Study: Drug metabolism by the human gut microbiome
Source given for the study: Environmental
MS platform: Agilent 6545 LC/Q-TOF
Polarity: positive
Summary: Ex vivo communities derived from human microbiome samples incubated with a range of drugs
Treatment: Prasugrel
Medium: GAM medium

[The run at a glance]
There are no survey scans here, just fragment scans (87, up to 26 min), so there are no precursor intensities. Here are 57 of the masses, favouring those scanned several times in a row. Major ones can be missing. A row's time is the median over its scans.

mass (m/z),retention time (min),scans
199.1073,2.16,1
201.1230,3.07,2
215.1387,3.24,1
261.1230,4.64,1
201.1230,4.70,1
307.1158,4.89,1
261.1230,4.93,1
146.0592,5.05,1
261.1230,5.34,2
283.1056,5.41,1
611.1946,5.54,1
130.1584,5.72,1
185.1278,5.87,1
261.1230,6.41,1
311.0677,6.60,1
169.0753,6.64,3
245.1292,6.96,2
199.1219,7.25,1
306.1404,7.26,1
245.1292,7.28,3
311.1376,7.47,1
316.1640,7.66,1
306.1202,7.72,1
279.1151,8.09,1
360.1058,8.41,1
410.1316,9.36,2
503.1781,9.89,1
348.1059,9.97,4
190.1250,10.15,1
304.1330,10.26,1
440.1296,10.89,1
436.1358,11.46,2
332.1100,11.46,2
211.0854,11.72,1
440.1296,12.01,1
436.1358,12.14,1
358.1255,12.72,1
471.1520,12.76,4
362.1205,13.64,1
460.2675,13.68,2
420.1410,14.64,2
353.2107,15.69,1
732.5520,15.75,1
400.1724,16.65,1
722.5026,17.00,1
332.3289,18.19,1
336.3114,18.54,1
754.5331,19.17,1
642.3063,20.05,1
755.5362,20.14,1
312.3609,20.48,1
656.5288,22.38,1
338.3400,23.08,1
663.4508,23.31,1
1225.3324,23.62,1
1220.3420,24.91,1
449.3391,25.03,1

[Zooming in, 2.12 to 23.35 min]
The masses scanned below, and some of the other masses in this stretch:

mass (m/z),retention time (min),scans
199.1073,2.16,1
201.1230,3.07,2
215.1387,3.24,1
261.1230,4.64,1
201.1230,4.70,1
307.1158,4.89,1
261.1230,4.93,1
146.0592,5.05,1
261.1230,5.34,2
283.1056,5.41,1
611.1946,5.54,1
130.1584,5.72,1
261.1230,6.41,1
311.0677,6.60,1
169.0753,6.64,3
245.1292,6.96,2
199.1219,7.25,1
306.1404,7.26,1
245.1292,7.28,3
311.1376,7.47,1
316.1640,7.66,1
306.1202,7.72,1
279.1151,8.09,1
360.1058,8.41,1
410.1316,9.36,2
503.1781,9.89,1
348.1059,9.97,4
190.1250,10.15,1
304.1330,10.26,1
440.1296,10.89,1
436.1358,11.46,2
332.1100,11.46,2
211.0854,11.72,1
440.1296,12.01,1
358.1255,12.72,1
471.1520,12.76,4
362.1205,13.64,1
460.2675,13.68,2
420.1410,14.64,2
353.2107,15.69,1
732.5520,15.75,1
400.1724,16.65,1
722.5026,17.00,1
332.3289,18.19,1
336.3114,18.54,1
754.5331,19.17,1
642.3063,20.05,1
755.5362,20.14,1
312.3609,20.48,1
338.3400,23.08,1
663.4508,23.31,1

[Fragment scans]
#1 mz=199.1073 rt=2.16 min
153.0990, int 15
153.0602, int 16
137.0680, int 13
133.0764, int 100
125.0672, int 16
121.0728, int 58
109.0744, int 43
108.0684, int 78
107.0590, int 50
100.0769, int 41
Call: Ion C9H15N2O3+, likely [M+H]+ of C9H14N2O3; structure open.
Chance of each structure for C9H14N2O3 [M+H]+: 2-Methyl-3-(2',3',4'-trihydroxybutyl)pyrazine, Cc1nccnc1CC(O)C(O)CO: 45%; not listed: 55%
Annotated peaks: 133.0764 C8H9N2+; 109.0744 C6H9N2+ (loss of C3H6O3); 107.0590 C6H7N2+ (loss of C3H8O3)

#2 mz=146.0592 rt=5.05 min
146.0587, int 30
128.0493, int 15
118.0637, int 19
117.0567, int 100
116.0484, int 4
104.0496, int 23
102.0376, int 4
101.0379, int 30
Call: The ion is C9H8NO+.
Annotated peaks: 146.0587 C9H8NO+ precursor; 128.0493 C9H6N+ (loss of H2O); 118.0637 C8H8N+ (loss of CO); 116.0484 C8H6N+ (loss of CH2O); 104.0496 C7H6N+ (loss of C2H2O); 101.0379 C8H5+ (loss of CH3NO)

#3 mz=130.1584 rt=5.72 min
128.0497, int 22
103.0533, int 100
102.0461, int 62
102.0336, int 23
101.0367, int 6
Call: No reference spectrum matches. No formula scored well.

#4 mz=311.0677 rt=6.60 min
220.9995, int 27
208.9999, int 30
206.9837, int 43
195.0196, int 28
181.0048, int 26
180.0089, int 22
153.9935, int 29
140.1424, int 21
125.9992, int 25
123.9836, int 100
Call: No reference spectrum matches. Formula candidates: C13H15N2O5S+ 0.10.

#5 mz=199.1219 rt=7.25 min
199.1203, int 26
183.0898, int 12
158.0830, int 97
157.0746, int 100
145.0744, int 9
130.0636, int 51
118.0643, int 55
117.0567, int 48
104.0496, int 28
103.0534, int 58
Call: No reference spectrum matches. Formula candidates: C13H15N2+ 0.62. The first would be C13H14N2 as [M+H]+. Assuming C13H15N2+: fragments: 183.0898 C12H11N2+, 157.0746 C10H9N2+, 145.0744 C9H9N2+, 130.0636 C9H8N+, 118.0643 C8H8N+, 104.0496 C7H6N+, 103.0534 C8H7+. Precursor loses C3H6 to 157.0746.

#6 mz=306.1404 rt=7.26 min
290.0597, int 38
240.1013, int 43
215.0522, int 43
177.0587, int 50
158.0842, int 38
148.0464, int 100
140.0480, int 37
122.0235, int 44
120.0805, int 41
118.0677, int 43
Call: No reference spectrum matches. No formula scored well. Low-mass fragments fit 120.0805 C8H10N+.

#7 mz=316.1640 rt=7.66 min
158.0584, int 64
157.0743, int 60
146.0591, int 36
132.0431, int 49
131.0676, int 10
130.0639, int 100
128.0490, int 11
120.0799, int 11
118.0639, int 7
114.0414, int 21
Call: Ion C17H22N3O3+, likely [M+H]+ of C17H21N3O3; structure open.
Chance of each structure for C17H21N3O3 [M+H]+: CC(C)CC1NC(=O)C2CC3(O)c4ccccc4NC3N2C1=O: 46%; CC(C)CC1NC(=O)C2CC3c4ccccc4NC3(O)N2C1=O (in silico): 4%; CCC(C)C1NC(=O)C2CC3(O)c4ccccc4NC3N2C1=O (in silico): 3%; not listed: 47%
Annotated peaks: 158.0584 C10H8NO+ (loss of C7H14N2O2); 157.0743 C10H9N2+ (loss of C7H13NO3); 146.0591 C9H8NO+ (loss of C8H14N2O2); 132.0431 C8H6NO+ (loss of C9H16N2O2); 130.0639 C9H8N+ (loss of C8H14N2O3); 128.0490 C9H6N+ (loss of C8H16N2O3); 120.0799 C8H10N+ (loss of C9H12N2O3); 118.0639 C8H8N+ (loss of C9H14N2O3)

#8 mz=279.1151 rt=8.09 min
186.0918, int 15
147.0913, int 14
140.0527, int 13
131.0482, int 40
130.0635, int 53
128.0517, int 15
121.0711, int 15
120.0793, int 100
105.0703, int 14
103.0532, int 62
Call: Ion C14H19N2O2S+, likely [M+H]+ of C14H18N2O2S; structure open.
Chance of each structure for C14H18N2O2S [M+H]+: 3-benzyl-6-(2-methylsulfanylethyl)piperazine-2,5-dione, CSCCC1NC(=O)C(Cc2ccccc2)NC1=O (in silico): 21%; not listed: 79%
Annotated peaks: 186.0918 C12H12NO+ (loss of C2H7NOS); 147.0913 C9H11N2+ (loss of C5H8O2S); 140.0527 C7H10NS+ (loss of C7H9NO2); 131.0482 C9H7O+ (loss of C5H12N2OS); 130.0635 C9H8N+ (loss of C5H11NO2S); 128.0517 C6H10NS+ (loss of C8H9NO2); 120.0793 C8H10N+ (loss of C6H9NO2S); 105.0703 C8H9+ (loss of C6H10N2O2S); 103.0532 C8H7+ (loss of C6H12N2O2S)

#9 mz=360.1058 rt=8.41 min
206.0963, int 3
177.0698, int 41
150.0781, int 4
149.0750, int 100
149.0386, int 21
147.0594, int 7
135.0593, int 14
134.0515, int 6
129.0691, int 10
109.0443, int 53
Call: The ion is C19H19FNO3S+.
Annotated peaks: 149.0750 C10H10F+; 147.0594 C10H8F+; 135.0593 C9H8F+; 109.0443 C7H6F+

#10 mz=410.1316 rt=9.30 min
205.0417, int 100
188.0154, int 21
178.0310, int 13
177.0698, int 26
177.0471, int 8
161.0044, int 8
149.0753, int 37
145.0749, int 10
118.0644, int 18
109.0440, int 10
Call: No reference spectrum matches. Formula candidates: C19H19F3N3O4+ 0.48.

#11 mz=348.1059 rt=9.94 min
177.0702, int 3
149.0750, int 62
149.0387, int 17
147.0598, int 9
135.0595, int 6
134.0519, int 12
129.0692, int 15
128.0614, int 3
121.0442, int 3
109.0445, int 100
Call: The ion is C18H19FNO3S+.
Annotated peaks: 149.0750 C10H10F+ (loss of C8H9NO3S); 147.0598 C10H8F+; 135.0595 C9H8F+; 109.0445 C7H6F+

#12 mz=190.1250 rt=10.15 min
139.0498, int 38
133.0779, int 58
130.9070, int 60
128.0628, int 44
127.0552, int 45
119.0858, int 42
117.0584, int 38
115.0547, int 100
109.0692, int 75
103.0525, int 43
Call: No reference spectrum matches. No formula scored well. Low-mass fragments fit 115.0547 C9H7+.

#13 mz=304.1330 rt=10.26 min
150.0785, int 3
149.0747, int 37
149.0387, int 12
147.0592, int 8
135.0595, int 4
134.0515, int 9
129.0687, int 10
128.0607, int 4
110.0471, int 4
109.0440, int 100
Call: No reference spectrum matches. Formula candidates: C17H19FNO3+ 0.30.

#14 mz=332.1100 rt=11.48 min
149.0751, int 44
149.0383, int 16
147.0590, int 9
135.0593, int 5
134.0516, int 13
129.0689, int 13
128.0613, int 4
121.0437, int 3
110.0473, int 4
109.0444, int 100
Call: The ion is C18H19FNO2S+.
Annotated peaks: 149.0751 C10H10F+ (loss of C8H9NO2S); 147.0590 C10H8F+ (loss of C8H11NO2S); 135.0593 C9H8F+ (loss of C9H11NO2S); 129.0689 C10H9+; 109.0444 C7H6F+

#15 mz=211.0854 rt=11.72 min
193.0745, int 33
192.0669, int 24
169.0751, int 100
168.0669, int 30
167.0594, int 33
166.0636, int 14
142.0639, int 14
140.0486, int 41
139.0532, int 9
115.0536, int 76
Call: Ion C13H11N2O+, likely [M+H]+ of C13H10N2O; structure open.
Annotated peaks: 193.0745 C13H9N2+ (loss of H2O); 169.0751 C11H9N2+ (loss of C2H2O); 167.0594 C11H7N2+ (loss of C2H4O); 166.0636 C12H8N+ (loss of CH3NO); 142.0639 C10H8N+ (loss of C3H3NO); 140.0486 C10H6N+ (loss of C3H5NO); 139.0532 C11H7+ (loss of C2H4N2O); 115.0536 C9H7+ (loss of C4H4N2O)

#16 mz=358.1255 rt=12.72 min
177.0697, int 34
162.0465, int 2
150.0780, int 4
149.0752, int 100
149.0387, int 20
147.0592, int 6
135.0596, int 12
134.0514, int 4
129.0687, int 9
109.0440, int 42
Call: Ion formula probably C20H21FNO2S+.
Annotated peaks: 149.0752 C10H10F+; 147.0592 C10H8F+; 135.0596 C9H8F+; 129.0687 C10H9+; 109.0440 C7H6F+

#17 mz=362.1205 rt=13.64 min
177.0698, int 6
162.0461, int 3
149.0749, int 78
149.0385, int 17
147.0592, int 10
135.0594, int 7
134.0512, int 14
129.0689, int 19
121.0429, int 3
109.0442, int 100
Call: Ion formula probably C19H21FNO3S+.
Annotated peaks: 149.0749 C10H10F+; 147.0592 C10H8F+; 135.0594 C9H8F+; 129.0689 C10H9+; 109.0442 C7H6F+

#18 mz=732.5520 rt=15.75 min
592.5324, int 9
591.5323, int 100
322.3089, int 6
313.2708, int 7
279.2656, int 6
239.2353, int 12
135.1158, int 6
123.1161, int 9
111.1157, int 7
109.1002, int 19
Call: [M+H]+ of PE 35:1, C40H78NO8P (rule-based lipid annotation). Sum composition; the individual chains are not resolved.
Annotated peaks: 591.5323 C38H71O4+ (loss of C2H8NO4P); 322.3089 C21H40NO+; 313.2708 C19H37O3+; 279.2656 C19H35O+; 239.2353 C16H31O+; 135.1158 C10H15+; 123.1161 C9H15+; 111.1157 C8H15+; 109.1002 C8H13+

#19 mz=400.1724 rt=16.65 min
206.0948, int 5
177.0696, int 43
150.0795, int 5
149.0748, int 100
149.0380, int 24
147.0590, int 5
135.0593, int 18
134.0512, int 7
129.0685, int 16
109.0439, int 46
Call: Formula only (level 4): C23H23F2NO3, [M+H]+.
Annotated peaks: 206.0948 C15H12N+ (loss of C8H12F2O3); 149.0748 C10H10F+; 147.0590 C10H8F+; 135.0593 C9H8F+; 129.0685 C10H9+; 109.0439 C7H6F+

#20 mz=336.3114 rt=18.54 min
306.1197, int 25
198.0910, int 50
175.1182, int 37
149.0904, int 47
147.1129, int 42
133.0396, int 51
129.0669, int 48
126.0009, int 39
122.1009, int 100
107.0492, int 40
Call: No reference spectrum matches. No formula scored well.

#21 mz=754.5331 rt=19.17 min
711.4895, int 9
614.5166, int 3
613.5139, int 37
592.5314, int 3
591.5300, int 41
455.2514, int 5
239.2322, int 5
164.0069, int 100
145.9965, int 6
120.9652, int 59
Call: Ion C40H78NNaO8P+, likely [M+Na]+ of C40H78NO8P; structure open. Class: Glycerophospholipids.
Annotated peaks: 711.4895 C38H73NaO8P+ (loss of C2H5N); 613.5139 C38H70NaO4+ (loss of C2H8NO4P); 455.2514 C22H41NaO6P+; 164.0069 C2H8NNaO4P+; 145.9965 C2H6NNaO3P+

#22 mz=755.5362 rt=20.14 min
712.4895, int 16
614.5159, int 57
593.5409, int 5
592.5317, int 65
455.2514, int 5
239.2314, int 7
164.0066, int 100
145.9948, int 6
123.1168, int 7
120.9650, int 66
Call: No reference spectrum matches. No formula scored well. Precursor loses C2H8NO4P to 614.5159. Low-mass fragments fit 123.1168 C9H15+.

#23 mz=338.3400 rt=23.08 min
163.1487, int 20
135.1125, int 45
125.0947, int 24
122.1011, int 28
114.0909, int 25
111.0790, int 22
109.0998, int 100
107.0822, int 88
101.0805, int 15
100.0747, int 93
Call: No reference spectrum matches. No formula scored well.

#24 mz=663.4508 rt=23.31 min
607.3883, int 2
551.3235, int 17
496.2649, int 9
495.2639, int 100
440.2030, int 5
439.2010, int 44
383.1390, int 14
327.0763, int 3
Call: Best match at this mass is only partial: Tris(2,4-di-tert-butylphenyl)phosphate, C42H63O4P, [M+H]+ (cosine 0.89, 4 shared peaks). No formula scored well.

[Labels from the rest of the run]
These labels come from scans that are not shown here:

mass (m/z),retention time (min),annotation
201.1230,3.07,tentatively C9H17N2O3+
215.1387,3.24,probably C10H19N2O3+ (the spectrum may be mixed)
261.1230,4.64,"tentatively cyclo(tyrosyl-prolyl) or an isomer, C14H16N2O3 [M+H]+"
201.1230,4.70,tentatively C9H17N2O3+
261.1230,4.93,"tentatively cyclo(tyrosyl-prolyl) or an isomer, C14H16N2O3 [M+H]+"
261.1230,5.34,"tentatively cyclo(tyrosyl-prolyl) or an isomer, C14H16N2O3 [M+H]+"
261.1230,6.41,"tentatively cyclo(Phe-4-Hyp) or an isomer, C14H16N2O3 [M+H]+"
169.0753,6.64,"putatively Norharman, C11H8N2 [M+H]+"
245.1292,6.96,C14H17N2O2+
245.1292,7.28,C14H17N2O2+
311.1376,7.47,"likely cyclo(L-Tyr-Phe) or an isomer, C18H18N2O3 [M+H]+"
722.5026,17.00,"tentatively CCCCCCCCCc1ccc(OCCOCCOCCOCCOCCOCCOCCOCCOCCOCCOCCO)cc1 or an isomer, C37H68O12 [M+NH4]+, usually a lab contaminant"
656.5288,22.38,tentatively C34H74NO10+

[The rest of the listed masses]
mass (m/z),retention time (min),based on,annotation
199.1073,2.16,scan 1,probably C9H14N2O3 [M+H]+
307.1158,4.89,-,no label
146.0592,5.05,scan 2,C9H8NO+
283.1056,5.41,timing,probably [M+Na]+ of the molecule that gives 261.1230 (tentatively cyclo(tyrosyl-prolyl) or an isomer)
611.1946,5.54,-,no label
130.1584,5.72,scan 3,no label
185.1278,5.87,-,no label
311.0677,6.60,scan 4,no label
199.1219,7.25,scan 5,no label
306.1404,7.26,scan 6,no label
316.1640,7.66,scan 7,probably C17H21N3O3 [M+H]+
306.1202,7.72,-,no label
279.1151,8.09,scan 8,probably C14H18N2O2S [M+H]+
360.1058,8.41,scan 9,C19H19FNO3S+
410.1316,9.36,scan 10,no label
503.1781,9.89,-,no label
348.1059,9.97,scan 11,C18H19FNO3S+
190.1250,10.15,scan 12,no label
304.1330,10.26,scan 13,no label
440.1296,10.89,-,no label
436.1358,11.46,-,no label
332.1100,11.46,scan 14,C18H19FNO2S+
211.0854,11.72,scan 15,probably C13H10N2O [M+H]+
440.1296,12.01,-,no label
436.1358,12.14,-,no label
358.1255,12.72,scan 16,tentatively C20H21FNO2S+
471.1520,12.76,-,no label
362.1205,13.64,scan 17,tentatively C19H21FNO3S+
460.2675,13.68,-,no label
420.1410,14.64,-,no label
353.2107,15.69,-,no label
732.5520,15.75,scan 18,"PE 35:1, C40H78NO8P [M+H]+"
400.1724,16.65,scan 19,probably C23H23F2NO3 [M+H]+
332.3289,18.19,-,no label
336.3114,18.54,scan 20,no label
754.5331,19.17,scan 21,probably C40H78NO8P [M+Na]+
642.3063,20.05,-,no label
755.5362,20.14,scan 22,no label
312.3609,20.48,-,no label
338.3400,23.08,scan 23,no label
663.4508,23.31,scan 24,no label
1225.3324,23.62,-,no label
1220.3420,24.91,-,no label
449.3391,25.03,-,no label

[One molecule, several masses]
- At 5.34 min, 2 masses probably come from one molecule, tentatively cyclo(tyrosyl-prolyl) or an isomer (C14H16N2O3): 261.1230 [M+H]+ and 283.1056 [M+Na]+.